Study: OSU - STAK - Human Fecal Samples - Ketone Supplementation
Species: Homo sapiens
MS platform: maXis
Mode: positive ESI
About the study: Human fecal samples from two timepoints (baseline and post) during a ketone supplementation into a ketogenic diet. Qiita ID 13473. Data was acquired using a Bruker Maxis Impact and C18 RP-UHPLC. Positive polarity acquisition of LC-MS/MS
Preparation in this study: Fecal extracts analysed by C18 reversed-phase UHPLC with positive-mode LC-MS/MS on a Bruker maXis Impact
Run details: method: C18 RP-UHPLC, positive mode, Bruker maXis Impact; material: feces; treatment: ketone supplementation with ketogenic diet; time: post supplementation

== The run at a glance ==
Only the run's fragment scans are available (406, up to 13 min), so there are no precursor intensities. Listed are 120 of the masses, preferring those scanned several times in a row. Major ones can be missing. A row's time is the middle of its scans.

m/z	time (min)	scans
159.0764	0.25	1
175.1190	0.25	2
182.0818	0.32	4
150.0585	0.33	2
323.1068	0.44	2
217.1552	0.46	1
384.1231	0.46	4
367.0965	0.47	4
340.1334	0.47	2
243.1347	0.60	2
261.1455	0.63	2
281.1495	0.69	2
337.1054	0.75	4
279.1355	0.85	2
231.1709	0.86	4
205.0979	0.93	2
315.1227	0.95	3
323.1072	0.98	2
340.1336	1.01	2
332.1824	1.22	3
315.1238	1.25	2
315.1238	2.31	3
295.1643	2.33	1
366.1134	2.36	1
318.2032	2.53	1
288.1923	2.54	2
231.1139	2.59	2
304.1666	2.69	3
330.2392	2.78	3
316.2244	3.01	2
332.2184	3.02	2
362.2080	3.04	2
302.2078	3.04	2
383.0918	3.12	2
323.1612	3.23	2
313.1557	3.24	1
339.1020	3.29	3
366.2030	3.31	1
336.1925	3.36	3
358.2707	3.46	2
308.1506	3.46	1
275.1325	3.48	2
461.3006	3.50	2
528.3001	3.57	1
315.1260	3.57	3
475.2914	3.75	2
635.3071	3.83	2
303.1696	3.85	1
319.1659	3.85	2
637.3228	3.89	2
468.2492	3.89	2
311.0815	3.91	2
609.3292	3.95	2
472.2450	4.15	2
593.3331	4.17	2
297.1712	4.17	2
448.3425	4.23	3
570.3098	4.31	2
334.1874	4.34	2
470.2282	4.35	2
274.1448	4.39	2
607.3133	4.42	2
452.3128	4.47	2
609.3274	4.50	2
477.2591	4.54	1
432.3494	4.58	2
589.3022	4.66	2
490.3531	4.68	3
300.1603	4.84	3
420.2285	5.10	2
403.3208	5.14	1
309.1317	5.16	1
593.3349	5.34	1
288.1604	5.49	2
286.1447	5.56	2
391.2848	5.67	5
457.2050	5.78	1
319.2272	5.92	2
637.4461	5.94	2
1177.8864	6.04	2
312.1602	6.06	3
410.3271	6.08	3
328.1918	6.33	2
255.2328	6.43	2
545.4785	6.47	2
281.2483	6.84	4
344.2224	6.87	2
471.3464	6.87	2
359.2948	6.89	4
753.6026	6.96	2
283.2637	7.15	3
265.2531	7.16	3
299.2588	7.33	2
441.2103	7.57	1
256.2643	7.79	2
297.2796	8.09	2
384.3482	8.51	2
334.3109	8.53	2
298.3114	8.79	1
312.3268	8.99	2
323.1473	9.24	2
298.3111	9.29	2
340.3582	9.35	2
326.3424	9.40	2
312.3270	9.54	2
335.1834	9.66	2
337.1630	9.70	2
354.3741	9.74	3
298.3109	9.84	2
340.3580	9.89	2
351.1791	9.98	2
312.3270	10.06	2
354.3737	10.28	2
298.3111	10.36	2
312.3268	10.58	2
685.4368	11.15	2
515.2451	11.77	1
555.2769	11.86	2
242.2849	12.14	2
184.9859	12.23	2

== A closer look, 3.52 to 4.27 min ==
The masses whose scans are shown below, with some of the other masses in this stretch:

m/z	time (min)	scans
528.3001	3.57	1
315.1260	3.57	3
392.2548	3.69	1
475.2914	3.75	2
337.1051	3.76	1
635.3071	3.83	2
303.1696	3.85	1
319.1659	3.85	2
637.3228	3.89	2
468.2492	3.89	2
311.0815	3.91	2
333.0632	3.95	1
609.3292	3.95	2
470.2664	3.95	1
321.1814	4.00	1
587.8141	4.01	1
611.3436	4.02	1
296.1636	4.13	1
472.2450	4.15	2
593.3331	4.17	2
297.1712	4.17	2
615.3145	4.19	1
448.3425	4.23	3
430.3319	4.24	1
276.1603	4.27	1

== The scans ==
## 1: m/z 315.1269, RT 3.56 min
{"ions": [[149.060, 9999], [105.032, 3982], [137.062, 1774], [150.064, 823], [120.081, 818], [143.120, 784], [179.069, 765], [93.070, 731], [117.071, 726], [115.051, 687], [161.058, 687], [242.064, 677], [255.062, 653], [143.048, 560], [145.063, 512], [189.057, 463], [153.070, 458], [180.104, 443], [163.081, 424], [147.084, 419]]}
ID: Low-mass fragments fit 120.081 C8H10N+, 93.070 C7H9+. No formula scored well. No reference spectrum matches.

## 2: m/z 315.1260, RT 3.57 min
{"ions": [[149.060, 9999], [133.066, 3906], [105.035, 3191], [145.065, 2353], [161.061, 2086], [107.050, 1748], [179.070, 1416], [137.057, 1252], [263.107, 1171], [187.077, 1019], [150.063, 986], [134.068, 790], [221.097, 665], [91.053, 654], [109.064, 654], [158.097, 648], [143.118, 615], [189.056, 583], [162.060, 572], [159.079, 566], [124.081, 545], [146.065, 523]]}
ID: Low-mass fragments fit 158.097 C11H12N+, 107.050 C7H7O+. No formula scored well. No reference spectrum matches.

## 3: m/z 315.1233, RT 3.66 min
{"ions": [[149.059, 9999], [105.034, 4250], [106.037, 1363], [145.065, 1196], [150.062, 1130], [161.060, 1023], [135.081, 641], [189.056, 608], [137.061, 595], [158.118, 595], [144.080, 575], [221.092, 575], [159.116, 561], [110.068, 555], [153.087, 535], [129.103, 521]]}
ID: Likely Diethylene glycol dibenzoate, O=C(OCCOCCOC(=O)c1ccccc1)c1ccccc1 (C18H18O5, [M+H]+). This scan alone may not settle the call. Estimated probability 0.83.
Peak formulas, by exact mass:
- m/z 161.060 C10H9O2+
- m/z 159.116 C12H15+
- m/z 149.059 C9H9O2+ (piece *CCOC(=O)c1ccccc1)
- m/z 145.065 C10H9O+
- m/z 105.034 C7H5O+ benzoyl
Possible structures for C18H18O5 [M+H]+ (probability):
- Diethylene glycol dibenzoate, O=C(OCCOCCOC(=O)c1ccccc1)c1ccccc1 83%
- none of these 17%

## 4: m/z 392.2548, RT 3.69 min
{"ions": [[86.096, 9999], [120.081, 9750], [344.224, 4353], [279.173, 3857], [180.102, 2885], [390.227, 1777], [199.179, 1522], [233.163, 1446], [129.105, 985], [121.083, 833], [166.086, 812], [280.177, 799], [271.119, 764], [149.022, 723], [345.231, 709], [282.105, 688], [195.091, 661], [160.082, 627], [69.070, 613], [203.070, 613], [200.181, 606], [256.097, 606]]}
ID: Tentatively Ile-Leu-Phe, CCC(C)C(N)C(=O)NC(CC(C)C)C(=O)NC(Cc1ccccc1)C(=O)O or a related isomer (C21H33N3O4, [M+H]+). Estimated probability 0.51.
Peak formulas, by exact mass:
- m/z 203.070 C12H11O3+
- m/z 195.091 C13H11N2+
- m/z 180.102 C10H14NO2+
- m/z 166.086 C9H12NO2+
- m/z 120.081 C8H10N+
- m/z 86.096 C5H12N+
- m/z 69.070 C5H9+
Possible structures for C21H33N3O4 [M+H]+ (probability):
- Leu-Leu-Phe, CC(C)CC(N)C(=O)NC(CC(C)C)C(=O)NC(Cc1ccccc1)C(=O)O 7%
- Ile-Leu-Phe, CCC(C)C(N)C(=O)NC(CC(C)C)C(=O)NC(Cc1ccccc1)C(=O)O 7%
- Ile-Phe-Ile, CCC(C)C(N)C(=O)NC(Cc1ccccc1)C(=O)NC(C(=O)O)C(C)CC 5%
- Ile-Ile-Phe, CCC(C)C(N)C(=O)NC(C(=O)NC(Cc1ccccc1)C(=O)O)C(C)CC 5%
- Leu-Phe-Leu, CC(C)CC(N)C(=O)NC(Cc1ccccc1)C(=O)NC(CC(C)C)C(=O)O 3%
- none of these 73%

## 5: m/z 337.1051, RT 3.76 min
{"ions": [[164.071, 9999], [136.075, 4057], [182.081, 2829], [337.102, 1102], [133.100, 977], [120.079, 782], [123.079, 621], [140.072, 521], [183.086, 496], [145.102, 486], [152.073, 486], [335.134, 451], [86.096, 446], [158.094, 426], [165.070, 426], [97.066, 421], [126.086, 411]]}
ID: Ion formula probably C18H18NaO5+. Another ion of the same compound would help confirm this. Some main peaks are unassigned, so the spectrum may be mixed.

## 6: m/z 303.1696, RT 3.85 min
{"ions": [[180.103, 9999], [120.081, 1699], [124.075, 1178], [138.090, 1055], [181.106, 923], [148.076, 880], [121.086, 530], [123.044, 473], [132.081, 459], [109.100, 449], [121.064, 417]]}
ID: Ion formula probably C17H23N2O3+.

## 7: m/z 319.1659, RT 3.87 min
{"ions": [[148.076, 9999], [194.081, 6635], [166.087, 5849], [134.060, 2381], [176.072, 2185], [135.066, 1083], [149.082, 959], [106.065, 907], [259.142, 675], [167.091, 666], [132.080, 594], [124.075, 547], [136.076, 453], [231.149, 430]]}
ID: Ion C17H23N2O4+, likely [M+H]+ of C17H22N2O4; structure open. Estimated probability 0.88.
Peak formulas, by exact mass:
- m/z 259.142 C15H19N2O2+ (C2H4O2 lost)
- m/z 231.149 C14H19N2O+ (C3H4O3 lost)
- m/z 194.081 C10H12NO3+
- m/z 148.076 C9H10NO+
- m/z 136.076 C8H10NO+
- m/z 134.060 C8H8NO+
- m/z 132.080 C9H10N+
- m/z 124.075 C7H10NO+
- m/z 106.065 C7H8N+

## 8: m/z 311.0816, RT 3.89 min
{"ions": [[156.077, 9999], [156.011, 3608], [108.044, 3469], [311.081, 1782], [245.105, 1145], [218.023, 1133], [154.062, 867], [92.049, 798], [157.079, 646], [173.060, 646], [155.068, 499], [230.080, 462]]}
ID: Likely Sulfadimethoxine, COc1cc(NS(=O)(=O)c2ccc(N)cc2)nc(OC)n1 (C12H14N4O4S, [M+H]+). Estimated probability 0.79. Class: Benzene and substituted derivatives.
Peak formulas, by exact mass:
- m/z 311.081 C12H15N4O4S+ (precursor)
- m/z 218.023 C6H8N3O4S+ (piece *S(=O)(=O)Nc1cc(OC)nc(OC)n1)
- m/z 156.077 C6H10N3O2+ (piece *Nc1cc(OC)nc(OC)n1)
- m/z 156.011 C6H6NO2S+ (piece *S(=O)(=O)c1ccc(N)cc1)
- m/z 154.062 C6H8N3O2+ (piece *Nc1cc(OC)nc(OC)n1)
- m/z 108.044 C6H6NO+
- m/z 92.049 C6H6N+ (piece *c1ccc(N)cc1)
Possible structures for C12H14N4O4S [M+H]+ (probability):
- Sulfadimethoxine, COc1cc(NS(=O)(=O)c2ccc(N)cc2)nc(OC)n1 79%
- sulphamoprine, COc1cc(OC)nc(NS(=O)(=O)c2ccc(N)cc2)n1 9%
- Sulfadoxine, COc1ncnc(NS(=O)(=O)c2ccc(N)cc2)c1OC 5%
- none of these 7%

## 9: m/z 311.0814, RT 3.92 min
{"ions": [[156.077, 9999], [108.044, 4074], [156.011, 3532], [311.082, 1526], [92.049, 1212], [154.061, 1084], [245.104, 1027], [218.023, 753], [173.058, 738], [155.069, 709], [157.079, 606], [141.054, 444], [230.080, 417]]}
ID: Likely Sulfadimethoxine, COc1cc(NS(=O)(=O)c2ccc(N)cc2)nc(OC)n1 (C12H14N4O4S, [M+H]+). Estimated probability 0.79. Class: Benzene and substituted derivatives.
Peak formulas, by exact mass:
- m/z 311.082 C12H15N4O4S+ (precursor)
- m/z 245.104 C12H13N4O2+ (H2O2S lost)
- m/z 218.023 C6H8N3O4S+ (piece *S(=O)(=O)Nc1cc(OC)nc(OC)n1)
- m/z 156.077 C6H10N3O2+ (piece *Nc1cc(OC)nc(OC)n1)
- m/z 156.011 C6H6NO2S+ (piece *S(=O)(=O)c1ccc(N)cc1)
- m/z 154.061 C6H8N3O2+ (piece *Nc1cc(OC)nc(OC)n1)
- m/z 108.044 C6H6NO+
- m/z 92.049 C6H6N+ (piece *c1ccc(N)cc1)
Possible structures for C12H14N4O4S [M+H]+ (probability):
- Sulfadimethoxine, COc1cc(NS(=O)(=O)c2ccc(N)cc2)nc(OC)n1 79%
- sulphamoprine, COc1cc(OC)nc(NS(=O)(=O)c2ccc(N)cc2)n1 9%
- Sulfadoxine, COc1ncnc(NS(=O)(=O)c2ccc(N)cc2)c1OC 5%
- none of these 7%

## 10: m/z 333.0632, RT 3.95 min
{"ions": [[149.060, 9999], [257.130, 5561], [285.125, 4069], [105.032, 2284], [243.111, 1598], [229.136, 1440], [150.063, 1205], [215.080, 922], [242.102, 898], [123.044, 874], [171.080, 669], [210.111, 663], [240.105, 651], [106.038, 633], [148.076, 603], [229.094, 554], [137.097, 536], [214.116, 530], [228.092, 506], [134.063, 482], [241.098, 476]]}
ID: Elutes with scan 8, and together they fit one molecule, C12H14N4O4S, as [M+H]+ there and [M+Na]+ here. The ion is then C12H14N4NaO4S+.

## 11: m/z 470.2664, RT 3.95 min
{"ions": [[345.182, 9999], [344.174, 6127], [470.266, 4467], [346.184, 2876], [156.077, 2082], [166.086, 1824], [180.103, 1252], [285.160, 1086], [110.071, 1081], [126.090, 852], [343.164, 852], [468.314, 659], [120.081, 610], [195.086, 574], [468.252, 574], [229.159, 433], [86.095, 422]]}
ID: Low-mass fragments fit 120.081 C8H10N+, 110.071 C5H8N3+. Ranked ion formulas (unconfirmed): C26H36N3O5+ 0.38. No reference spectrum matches.

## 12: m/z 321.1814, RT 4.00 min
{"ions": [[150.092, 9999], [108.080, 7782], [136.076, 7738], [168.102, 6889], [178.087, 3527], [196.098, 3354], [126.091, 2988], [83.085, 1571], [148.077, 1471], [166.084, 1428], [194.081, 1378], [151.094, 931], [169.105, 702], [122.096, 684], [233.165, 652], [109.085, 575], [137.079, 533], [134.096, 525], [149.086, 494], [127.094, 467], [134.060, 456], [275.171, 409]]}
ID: Ion C17H25N2O4+, likely [M+H]+ of C17H24N2O4; structure open. This scan alone may not settle the call. Estimated probability 0.81.
Peak formulas, by exact mass:
- m/z 233.165 C14H21N2O+ (C3H4O3 lost)
- m/z 196.098 C10H14NO3+
- m/z 194.081 C10H12NO3+
- m/z 178.087 C10H12NO2+
- m/z 168.102 C9H14NO2+
- m/z 150.092 C9H12NO+
- m/z 136.076 C8H10NO+
- m/z 134.096 C9H12N+
- m/z 134.060 C8H8NO+
- m/z 126.091 C7H12NO+
- m/z 122.096 C8H12N+
- m/z 108.080 C7H10N+
- m/z 83.085 C6H11+

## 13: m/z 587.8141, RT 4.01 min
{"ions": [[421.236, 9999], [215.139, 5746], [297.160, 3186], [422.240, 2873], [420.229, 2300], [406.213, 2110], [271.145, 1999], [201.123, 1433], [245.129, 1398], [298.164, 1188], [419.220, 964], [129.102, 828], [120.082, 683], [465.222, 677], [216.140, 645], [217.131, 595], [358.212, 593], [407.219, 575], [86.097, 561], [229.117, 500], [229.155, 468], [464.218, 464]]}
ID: Low-mass fragments fit 120.082 C8H10N+, 86.097 C5H12N+. No formula scored well. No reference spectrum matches.

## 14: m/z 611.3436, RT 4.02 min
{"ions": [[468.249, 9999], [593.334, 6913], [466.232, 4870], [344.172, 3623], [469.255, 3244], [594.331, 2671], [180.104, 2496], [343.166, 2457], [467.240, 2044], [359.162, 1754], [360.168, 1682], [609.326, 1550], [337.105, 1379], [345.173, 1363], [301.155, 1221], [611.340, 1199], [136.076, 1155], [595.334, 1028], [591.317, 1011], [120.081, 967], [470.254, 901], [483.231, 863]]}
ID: Ion C33H47N4O7+, likely [M+H]+ of C33H46N4O7; structure open. Estimated probability 0.86. Class: Tetrapyrroles and derivatives.
Peak formulas, by exact mass:
- m/z 611.340 C33H47N4O7+ (precursor)
- m/z 593.334 C33H45N4O6+ (H2O lost)
- m/z 468.249 C26H34N3O5+
- m/z 467.240 C26H33N3O5+•
- m/z 466.232 C26H32N3O5+
- m/z 360.168 C19H24N2O5+•
- m/z 359.162 C19H23N2O5+
- m/z 344.172 C16H26NO7+
- m/z 343.166 C19H23N2O4+
- m/z 301.155 C17H21N2O3+
- m/z 136.076 C8H10NO+
- m/z 120.081 C8H10N+
Possible structures for C33H46N4O7 [M+H]+ (probability):
- CCC1C(C=C2NC(Cc3[nH]c(CC4NC(=O)C(C(C)O)=C4C)c(C)c3CCC(=O)O)=C(CCC(=O)O)C2C)NC(=O)C1C 15%
- CC=C1C(O)NC(Cc2[nH]c(C=c3[nH]c(=C(O)C4NC(=O)C(C)C4CC)c(C)c3CCC(=O)O)c(CCC(=O)O)c2C)C1C 10%
- CCC1=C(C)C(Cc2[nH]c(Cc3[nH]c(CC4NC(O)C(C)C4CC)c(C)c3CCC(=O)O)c(CCC(=O)O)c2CO)=NC1=O 3%
- none of these 72%

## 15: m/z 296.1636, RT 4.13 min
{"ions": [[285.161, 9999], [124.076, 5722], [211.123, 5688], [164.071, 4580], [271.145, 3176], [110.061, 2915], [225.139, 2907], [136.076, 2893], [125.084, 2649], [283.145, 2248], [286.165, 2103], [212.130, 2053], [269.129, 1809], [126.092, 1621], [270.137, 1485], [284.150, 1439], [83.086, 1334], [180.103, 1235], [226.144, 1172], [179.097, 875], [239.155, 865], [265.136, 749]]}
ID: Low-mass fragments fit 126.092 C7H12NO+, 124.076 C7H10NO+, 110.061 C6H8NO+, 83.086 C6H11+. No formula scored well. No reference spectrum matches.

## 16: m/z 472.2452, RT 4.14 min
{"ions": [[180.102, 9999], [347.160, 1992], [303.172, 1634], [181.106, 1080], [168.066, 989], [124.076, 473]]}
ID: Low-mass fragments fit 168.066 C8H10NO3+. Ranked ion formulas (unconfirmed): C25H34N3O6+ 0.33. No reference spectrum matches.

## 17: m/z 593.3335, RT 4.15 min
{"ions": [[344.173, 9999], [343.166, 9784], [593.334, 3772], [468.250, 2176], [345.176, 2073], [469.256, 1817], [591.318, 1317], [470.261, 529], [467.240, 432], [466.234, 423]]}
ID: Ion C33H45N4O6+, likely [M+H]+ of C33H44N4O6; structure open. Estimated probability 0.88. Class: Tetrapyrroles and derivatives.
Peak formulas, by exact mass:
- m/z 593.334 C33H45N4O6+ (precursor)
- m/z 469.256 C28H37O6+
- m/z 468.250 C26H34N3O5+
- m/z 467.240 C28H35O6+
- m/z 466.234 C26H32N3O5+
- m/z 344.173 C19H24N2O4+•
- m/z 343.166 C19H23N2O4+
Possible structures for C33H44N4O6 [M+H]+ (probability):
- CCC1=C(C)C(=O)NC1CC1=NC(=Cc2[nH]c(CC3NC(=O)C(CC)C3C)c(C)c2CCC(=O)O)C(CCC(=O)O)=C1C (in silico) 12%
- CCC=C(C)C(Cc1[nH]c(C=C2N=C(CC3NC(=O)C(C)=C3CC)C(C)=C2CCC(=O)O)c(CCC(=O)O)c1C)NC=O 4%
- none of these 84%

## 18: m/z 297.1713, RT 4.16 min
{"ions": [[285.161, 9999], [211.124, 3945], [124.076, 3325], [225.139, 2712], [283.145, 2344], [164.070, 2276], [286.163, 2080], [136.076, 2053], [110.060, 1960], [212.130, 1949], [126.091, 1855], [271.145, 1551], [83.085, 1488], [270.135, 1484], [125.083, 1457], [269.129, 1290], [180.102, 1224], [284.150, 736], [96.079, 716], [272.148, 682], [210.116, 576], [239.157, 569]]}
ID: Low-mass fragments fit 136.076 C8H10NO+, 83.085 C6H11+. Possible markers: 136.076 (tyrosine immonium). No formula scored well. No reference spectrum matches.

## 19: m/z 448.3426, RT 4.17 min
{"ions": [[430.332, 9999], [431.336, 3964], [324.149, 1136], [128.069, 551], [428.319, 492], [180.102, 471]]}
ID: The ion is C27H46NO4+. This scan alone may not settle the call. Estimated probability 0.93.
Peak formulas, by exact mass:
- m/z 430.332 C27H44NO3+ (H2O lost)
- m/z 180.102 C10H14NO2+

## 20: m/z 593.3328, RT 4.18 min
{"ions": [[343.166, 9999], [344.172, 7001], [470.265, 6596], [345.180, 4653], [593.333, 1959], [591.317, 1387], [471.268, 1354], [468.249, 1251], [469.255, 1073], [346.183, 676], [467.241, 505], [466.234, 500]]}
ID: Ion C33H45N4O6+, likely [M+H]+ of C33H44N4O6; structure open. Estimated probability 0.88. Class: Tetrapyrroles and derivatives.
Peak formulas, by exact mass:
- m/z 593.333 C33H45N4O6+ (precursor)
- m/z 470.265 C26H36N3O5+
- m/z 469.255 C28H37O6+
- m/z 468.249 C26H34N3O5+
- m/z 467.241 C28H35O6+
- m/z 466.234 C26H32N3O5+
- m/z 345.180 C19H25N2O4+
- m/z 344.172 C19H24N2O4+•
- m/z 343.166 C19H23N2O4+
Possible structures for C33H44N4O6 [M+H]+ (probability):
- CCC1=C(C)C(=O)NC1CC1=NC(=Cc2[nH]c(CC3NC(=O)C(CC)C3C)c(C)c2CCC(=O)O)C(CCC(=O)O)=C1C (in silico) 12%
- CCC=C(C)C(Cc1[nH]c(C=C2N=C(CC3NC(=O)C(C)=C3CC)C(C)=C2CCC(=O)O)c(CCC(=O)O)c1C)NC=O 4%
- none of these 84%

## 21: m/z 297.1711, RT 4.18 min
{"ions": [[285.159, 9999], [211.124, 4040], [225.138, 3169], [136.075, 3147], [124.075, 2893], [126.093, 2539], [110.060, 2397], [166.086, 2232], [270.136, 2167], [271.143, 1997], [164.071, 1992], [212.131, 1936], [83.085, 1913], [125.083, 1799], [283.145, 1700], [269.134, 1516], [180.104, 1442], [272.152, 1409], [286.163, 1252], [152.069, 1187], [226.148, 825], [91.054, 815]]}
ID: Low-mass fragments fit 91.054 C7H7+, 83.085 C6H11+. No formula scored well. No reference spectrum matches.

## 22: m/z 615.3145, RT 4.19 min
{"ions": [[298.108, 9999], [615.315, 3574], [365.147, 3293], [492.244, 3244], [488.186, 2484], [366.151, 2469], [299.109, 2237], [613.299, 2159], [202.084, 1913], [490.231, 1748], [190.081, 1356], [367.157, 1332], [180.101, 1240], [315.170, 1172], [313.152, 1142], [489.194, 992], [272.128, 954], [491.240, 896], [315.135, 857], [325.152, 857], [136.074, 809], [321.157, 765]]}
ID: Appears at about the same time as scan 17, and the two masses fit one molecule, C33H44N4O6, as [M+H]+ there and [M+Na]+ here. So this ion is probably C33H44N4NaO6+.
Peak formulas, by exact mass:
- m/z 615.315 C33H44N4NaO6+ (precursor)
- m/z 492.244 C26H35N3NaO5+
- m/z 367.157 C14H24N4NaO6+
- m/z 298.108 C17H16NO4+
- m/z 272.128 C16H18NO3+
- m/z 202.084 C10H13NNaO2+
- m/z 190.081 C6H12N3O4+
- m/z 136.074 C6H11NNaO+
Possible structures for C33H44N4O6 [M+Na]+ (probability):
- Urobilinogen, CCC1=C(C)C(Cc2[nH]c(Cc3[nH]c(CC4NC(=O)C(C)=C4CC)c(C)c3CCC(=O)O)c(CCC(=O)O)c2C)NC1=O 42%
- CCC1=C(C)C(Cc2[nH]c(Cc3[nH]c(CC4NC(=O)C(CC)=C4C)c(C)c3CCC(=O)O)c(CCC(=O)O)c2C)NC1=O 5%
- none of these 53%

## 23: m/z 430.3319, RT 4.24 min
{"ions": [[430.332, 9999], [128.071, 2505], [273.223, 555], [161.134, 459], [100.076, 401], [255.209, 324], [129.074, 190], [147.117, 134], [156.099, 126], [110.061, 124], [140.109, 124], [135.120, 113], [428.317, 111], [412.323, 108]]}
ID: Ion C27H44NO3+, likely [M+H]+ of C27H43NO3; structure open. Estimated probability 0.87. Class: Steroids and steroid derivatives.
Peak formulas, by exact mass:
- m/z 430.332 C27H44NO3+ (precursor)
- m/z 412.323 C27H42NO2+ (H2O lost)
- m/z 273.223 C19H29O+
- m/z 147.117 C11H15+
- m/z 128.071 C6H10NO2+
- m/z 100.076 C5H10NO+

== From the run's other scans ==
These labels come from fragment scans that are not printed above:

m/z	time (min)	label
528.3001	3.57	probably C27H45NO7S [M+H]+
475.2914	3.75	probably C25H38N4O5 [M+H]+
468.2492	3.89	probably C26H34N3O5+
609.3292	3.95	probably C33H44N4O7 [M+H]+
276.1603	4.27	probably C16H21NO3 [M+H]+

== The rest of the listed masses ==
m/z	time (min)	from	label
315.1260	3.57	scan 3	likely Diethylene glycol dibenzoate, C18H18O5 [M+H]+, usually a lab contaminant
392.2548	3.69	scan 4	tentatively Ile-Leu-Phe or an isomer, C21H33N3O4 [M+H]+
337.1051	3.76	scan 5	tentatively C18H18NaO5+ (the spectrum may be mixed)
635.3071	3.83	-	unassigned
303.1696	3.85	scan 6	tentatively C17H23N2O3+
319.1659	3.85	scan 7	probably C17H22N2O4 [M+H]+
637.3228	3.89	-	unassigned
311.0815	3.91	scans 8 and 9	likely Sulfadimethoxine, C12H14N4O4S [M+H]+, often an added standard
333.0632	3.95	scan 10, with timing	probably [M+Na]+ of the molecule that gives 311.0815 (likely Sulfadimethoxine), often an added standard
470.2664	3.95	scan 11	unassigned
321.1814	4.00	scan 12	probably C17H24N2O4 [M+H]+
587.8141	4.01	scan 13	unassigned
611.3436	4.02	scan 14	probably C33H46N4O7 [M+H]+
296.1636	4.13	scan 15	unassigned
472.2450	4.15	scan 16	unassigned
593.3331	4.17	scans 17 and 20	probably C33H44N4O6 [M+H]+
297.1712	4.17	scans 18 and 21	unassigned
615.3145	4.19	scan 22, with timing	probably [M+Na]+ of the molecule that gives 593.3331 (C33H44N4O6)
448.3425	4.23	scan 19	probably C27H46NO4+
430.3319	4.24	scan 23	probably C27H43NO3 [M+H]+

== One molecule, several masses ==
- At 3.91 min, 2 masses probably come from one molecule, likely Sulfadimethoxine (C12H14N4O4S), often an added standard: 311.0815 [M+H]+ and 333.0632 [M+Na]+.
- At 4.17 min, 2 masses probably come from one molecule, C33H44N4O6: 593.3331 [M+H]+ and 615.3145 [M+Na]+.